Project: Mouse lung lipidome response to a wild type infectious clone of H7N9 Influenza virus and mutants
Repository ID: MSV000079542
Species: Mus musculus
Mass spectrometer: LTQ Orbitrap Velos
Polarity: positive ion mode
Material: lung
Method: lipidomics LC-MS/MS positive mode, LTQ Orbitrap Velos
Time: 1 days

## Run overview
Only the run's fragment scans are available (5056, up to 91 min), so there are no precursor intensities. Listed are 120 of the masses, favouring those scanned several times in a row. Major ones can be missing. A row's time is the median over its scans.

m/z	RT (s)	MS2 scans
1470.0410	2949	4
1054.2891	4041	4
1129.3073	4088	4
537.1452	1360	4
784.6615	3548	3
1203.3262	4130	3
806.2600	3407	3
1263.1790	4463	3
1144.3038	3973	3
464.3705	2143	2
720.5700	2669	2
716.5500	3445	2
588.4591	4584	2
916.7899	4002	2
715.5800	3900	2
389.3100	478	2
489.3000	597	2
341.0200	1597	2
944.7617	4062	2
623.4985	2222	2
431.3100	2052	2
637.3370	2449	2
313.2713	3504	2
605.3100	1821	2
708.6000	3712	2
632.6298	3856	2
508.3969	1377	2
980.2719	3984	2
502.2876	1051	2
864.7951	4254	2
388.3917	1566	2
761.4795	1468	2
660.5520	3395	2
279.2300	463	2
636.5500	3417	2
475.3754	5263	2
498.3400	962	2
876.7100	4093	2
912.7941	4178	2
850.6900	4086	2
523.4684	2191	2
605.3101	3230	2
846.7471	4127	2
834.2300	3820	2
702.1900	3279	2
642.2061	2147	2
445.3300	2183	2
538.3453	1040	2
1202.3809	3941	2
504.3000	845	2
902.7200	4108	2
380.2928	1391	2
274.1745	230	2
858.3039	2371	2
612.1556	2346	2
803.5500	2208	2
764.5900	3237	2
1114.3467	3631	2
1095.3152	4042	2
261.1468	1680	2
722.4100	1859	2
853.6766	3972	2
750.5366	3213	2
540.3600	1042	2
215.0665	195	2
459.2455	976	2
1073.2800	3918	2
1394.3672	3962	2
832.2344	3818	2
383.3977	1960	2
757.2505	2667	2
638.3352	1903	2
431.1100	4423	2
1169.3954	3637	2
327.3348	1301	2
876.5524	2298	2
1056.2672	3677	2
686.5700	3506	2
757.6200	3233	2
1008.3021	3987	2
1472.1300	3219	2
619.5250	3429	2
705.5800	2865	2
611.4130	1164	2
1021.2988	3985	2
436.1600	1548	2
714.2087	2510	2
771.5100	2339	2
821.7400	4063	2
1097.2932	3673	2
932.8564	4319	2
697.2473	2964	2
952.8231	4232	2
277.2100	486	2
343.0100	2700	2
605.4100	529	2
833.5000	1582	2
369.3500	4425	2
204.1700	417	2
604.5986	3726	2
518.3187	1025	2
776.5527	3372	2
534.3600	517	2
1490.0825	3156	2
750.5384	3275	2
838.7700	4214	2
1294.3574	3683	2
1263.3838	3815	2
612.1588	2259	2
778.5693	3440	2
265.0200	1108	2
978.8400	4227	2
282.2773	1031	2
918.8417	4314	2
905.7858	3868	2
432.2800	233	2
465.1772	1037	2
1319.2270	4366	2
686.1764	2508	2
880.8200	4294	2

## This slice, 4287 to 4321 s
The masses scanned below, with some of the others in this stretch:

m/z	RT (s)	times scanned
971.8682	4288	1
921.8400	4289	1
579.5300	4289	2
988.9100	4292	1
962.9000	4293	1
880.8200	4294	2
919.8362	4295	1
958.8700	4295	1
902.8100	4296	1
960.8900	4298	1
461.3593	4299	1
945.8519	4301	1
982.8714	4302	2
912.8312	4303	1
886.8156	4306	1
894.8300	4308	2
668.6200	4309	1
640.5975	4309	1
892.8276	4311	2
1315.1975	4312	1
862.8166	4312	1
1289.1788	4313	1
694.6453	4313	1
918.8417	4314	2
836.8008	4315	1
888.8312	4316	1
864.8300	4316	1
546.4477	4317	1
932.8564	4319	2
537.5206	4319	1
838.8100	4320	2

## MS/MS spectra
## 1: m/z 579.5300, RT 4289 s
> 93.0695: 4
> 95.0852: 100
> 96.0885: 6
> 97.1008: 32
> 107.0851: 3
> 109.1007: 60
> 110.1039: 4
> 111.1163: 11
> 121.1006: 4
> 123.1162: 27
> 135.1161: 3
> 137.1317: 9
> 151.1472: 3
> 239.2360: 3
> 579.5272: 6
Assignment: Fragments: 109.1007 C8H13+, 95.0852 C7H11+. Tentative composition C37H71O4+.

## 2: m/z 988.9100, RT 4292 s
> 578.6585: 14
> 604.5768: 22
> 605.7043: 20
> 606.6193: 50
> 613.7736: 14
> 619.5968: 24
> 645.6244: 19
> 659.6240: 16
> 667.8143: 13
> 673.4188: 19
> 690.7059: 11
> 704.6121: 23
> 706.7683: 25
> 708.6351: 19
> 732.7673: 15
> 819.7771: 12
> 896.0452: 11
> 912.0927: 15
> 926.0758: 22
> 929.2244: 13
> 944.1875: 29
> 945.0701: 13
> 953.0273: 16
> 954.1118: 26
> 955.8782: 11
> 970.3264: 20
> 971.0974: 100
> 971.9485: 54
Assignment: Tentative composition C63H120NO6+. What was isolated is the M+2 isotope of that ion.

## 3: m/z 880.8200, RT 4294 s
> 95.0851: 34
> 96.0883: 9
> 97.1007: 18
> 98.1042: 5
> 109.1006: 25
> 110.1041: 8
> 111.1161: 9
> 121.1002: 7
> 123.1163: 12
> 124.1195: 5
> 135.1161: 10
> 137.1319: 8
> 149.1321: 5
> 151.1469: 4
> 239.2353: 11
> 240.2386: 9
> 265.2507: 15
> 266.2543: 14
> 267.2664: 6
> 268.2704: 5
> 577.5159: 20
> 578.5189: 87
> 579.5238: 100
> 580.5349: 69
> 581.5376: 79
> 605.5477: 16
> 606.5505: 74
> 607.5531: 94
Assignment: Small ions: 135.1161 C10H15+, 123.1163 C9H15+, 109.1006 C8H13+, 97.1007 C7H13+, 95.0851 C7H11+.

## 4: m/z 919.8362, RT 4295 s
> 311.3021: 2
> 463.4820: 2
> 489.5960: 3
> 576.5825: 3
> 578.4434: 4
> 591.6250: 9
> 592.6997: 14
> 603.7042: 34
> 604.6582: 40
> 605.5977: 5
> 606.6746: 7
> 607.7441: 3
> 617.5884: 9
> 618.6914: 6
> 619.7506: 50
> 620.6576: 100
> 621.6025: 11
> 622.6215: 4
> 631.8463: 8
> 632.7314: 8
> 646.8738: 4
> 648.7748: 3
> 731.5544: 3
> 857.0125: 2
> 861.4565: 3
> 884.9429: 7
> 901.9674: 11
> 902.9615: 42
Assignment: Tentative composition C57H111N2O6+. Another ion of the same compound would help confirm this.

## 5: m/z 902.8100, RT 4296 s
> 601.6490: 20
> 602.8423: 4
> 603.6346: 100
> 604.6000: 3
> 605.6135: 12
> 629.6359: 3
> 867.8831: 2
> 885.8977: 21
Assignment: Tentative composition C57H108NO6+.

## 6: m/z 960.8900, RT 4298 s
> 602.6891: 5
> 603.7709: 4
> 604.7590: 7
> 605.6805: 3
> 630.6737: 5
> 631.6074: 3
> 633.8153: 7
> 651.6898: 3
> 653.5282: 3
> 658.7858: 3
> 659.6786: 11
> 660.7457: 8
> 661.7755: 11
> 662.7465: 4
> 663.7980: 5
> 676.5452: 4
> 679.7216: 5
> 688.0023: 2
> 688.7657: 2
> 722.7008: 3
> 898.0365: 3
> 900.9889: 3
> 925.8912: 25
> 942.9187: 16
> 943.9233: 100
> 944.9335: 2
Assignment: Tentative composition C61H118NO6+. Much of the strong signal is not assigned to this ion.

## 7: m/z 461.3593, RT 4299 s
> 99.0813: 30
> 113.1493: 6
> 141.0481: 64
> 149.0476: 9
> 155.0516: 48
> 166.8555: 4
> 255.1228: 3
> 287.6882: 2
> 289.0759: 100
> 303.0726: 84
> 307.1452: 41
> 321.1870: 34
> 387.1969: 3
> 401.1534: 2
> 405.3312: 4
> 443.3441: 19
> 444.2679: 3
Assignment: The ion is C29H49O4+. This scan alone may not settle the call. Much of the strong signal is not assigned to this ion.

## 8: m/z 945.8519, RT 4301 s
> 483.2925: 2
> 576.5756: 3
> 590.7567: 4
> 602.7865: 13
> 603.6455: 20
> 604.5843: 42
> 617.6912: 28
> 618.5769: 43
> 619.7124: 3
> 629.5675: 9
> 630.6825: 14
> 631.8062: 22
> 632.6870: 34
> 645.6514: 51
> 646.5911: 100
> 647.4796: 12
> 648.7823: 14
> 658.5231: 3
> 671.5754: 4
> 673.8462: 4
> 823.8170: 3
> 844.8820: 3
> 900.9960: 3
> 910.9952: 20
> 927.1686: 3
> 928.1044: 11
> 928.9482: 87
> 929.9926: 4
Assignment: Tentative composition C59H113N2O6+. Another ion of the same compound would help confirm this.

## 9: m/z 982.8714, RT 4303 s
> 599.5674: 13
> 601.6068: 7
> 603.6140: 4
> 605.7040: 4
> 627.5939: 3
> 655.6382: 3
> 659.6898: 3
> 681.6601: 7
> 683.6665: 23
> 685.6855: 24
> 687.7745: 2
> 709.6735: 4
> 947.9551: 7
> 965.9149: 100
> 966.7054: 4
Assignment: The ion is C63H116NO6+. This scan alone may not settle the call. Much of the strong signal is not assigned to this ion.

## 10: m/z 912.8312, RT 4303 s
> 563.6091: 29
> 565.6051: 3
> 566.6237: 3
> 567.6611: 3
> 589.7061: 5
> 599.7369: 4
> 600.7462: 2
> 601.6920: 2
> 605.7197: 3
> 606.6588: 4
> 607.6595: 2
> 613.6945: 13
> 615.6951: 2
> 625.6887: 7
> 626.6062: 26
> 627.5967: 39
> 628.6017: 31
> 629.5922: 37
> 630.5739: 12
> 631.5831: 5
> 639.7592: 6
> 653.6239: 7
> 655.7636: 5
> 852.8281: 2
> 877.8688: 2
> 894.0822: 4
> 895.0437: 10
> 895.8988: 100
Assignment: Fragment formulas: 628.6017 C42H78NO2+, 626.6062 C39H80NO4+, 563.6091 C39H79O+. Tentative composition C59H110NO5+.

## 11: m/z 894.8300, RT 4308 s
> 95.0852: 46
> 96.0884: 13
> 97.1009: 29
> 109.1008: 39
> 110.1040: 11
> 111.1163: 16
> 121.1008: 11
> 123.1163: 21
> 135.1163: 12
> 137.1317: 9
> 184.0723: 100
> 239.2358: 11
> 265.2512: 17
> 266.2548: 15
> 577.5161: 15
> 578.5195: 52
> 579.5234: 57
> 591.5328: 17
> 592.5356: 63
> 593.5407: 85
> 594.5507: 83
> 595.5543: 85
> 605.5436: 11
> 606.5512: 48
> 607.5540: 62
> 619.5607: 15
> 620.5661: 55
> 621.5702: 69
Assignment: Small ions: 123.1163 C9H15+, 111.1163 C8H15+, 109.1008 C8H13+, 97.1009 C7H13+, 95.0852 C7H11+.

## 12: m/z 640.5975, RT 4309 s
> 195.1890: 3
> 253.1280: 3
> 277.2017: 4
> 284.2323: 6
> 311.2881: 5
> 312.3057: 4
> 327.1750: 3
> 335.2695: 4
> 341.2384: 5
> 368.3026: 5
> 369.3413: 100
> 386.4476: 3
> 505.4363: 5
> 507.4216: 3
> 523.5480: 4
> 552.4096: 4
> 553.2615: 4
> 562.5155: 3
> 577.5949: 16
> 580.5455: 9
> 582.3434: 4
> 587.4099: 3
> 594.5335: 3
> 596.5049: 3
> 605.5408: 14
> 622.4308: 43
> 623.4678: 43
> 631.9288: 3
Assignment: Tentative composition C43H78NO2+. This scan alone may not settle the call.

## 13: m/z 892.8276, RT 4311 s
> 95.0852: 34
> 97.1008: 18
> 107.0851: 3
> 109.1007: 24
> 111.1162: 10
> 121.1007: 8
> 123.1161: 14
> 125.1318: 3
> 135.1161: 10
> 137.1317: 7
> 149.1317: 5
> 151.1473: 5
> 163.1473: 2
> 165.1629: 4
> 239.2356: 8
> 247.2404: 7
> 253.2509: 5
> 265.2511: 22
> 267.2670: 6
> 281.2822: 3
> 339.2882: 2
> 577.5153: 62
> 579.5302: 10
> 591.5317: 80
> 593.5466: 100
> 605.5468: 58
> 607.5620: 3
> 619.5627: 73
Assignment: Peaks explained: 593.5466 C38H73O4+, 591.5317 C38H71O4+. Lipid: TG 53:1 (C56H106O6, [M+NH4]+).

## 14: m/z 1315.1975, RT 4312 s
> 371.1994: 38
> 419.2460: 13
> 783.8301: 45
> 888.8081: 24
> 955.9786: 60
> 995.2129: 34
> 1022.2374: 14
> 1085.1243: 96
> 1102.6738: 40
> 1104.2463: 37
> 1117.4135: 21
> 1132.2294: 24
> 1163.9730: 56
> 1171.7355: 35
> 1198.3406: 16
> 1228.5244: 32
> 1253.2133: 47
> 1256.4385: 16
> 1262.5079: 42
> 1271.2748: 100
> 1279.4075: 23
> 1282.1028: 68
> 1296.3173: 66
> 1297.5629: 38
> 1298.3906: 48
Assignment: Tentative composition C90H156NO4+. Another ion of the same compound would help confirm this.

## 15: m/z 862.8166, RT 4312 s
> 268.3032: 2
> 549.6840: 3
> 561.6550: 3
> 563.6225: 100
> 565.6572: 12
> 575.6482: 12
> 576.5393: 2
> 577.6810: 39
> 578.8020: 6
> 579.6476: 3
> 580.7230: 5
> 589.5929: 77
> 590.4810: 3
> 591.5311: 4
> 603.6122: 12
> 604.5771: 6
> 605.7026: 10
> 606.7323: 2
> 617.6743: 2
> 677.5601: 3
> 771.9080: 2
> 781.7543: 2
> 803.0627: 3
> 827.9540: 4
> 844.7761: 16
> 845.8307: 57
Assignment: Tentative composition C55H108NO5+. This scan alone may not settle the call.

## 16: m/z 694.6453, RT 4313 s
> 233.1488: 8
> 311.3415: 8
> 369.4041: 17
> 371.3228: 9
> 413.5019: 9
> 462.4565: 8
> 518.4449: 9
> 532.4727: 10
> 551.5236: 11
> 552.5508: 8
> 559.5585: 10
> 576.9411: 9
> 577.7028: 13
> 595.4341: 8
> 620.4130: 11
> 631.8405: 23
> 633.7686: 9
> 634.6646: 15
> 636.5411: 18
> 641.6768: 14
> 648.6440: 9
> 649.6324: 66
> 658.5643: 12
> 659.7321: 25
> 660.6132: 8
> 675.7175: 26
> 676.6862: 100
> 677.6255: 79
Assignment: Reads as inorganic or metal-containing ion. Confidence 0.65.

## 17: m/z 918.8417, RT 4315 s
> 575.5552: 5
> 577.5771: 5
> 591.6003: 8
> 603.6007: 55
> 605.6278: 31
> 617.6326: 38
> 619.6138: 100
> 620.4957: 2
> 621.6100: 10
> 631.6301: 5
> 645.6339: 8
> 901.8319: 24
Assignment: Tentative composition C58H112NO6+. This scan alone may not settle the call.

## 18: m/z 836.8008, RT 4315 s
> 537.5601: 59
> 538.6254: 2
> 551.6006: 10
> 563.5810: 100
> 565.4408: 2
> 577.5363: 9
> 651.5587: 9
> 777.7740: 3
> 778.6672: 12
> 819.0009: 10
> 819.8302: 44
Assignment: Tentative composition C53H106NO5+.

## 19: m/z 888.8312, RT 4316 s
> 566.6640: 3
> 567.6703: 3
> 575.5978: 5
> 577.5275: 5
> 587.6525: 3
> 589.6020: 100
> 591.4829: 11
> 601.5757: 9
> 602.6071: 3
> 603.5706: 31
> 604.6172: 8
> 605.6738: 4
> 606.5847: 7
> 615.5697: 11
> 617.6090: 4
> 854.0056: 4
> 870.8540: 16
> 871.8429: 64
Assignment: Tentative composition C57H110NO5+. This scan alone may not settle the call.

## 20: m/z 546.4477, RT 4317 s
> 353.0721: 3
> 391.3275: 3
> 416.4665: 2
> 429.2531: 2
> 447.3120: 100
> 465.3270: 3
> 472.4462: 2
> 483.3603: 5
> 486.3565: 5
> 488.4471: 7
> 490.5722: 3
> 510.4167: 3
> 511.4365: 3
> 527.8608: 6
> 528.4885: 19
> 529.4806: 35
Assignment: Tentative composition C34H60NO4+. This scan alone may not settle the call. Much of the strong signal is not assigned to this ion.

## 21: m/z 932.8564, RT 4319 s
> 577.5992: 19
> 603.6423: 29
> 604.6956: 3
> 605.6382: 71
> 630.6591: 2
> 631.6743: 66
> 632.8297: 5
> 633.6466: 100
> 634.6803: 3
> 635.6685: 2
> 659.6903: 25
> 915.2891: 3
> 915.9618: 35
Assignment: Assigned ions: 631.6743 C44H87O+, 603.6423 C42H83O+. Tentative composition C59H114NO6+.

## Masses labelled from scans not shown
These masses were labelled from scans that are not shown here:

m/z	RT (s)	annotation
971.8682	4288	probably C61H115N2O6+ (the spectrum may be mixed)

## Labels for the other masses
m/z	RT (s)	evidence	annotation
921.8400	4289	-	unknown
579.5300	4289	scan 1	tentatively C37H71O4+
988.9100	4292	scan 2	perhaps an isotope peak of C63H120NO6+
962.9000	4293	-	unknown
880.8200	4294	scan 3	unknown
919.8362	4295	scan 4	tentatively C57H111N2O6+
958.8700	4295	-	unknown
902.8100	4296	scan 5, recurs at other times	tentatively C57H108NO6+ (perhaps background, or a peak's tail)
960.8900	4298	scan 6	tentatively C61H118NO6+ (the spectrum may be mixed)
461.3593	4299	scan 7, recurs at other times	probably C29H49O4+ (the spectrum may be mixed) (perhaps background, or a peak's tail)
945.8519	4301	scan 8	tentatively C59H113N2O6+
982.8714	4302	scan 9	probably C63H116NO6+ (the spectrum may be mixed)
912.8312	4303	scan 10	tentatively C59H110NO5+
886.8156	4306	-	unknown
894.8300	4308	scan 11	unknown
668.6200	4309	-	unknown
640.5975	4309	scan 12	tentatively C43H78NO2+
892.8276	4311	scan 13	TG 53:1, C56H106O6 [M+NH4]+
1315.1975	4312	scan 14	tentatively C90H156NO4+
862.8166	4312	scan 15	tentatively C55H108NO5+
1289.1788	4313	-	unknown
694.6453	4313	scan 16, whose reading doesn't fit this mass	unknown
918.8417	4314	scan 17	tentatively C58H112NO6+
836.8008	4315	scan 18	tentatively C53H106NO5+
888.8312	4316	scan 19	tentatively C57H110NO5+
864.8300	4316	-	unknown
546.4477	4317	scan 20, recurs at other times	tentatively C34H60NO4+ (the spectrum may be mixed) (perhaps background, or a peak's tail)
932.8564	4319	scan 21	tentatively C59H114NO6+
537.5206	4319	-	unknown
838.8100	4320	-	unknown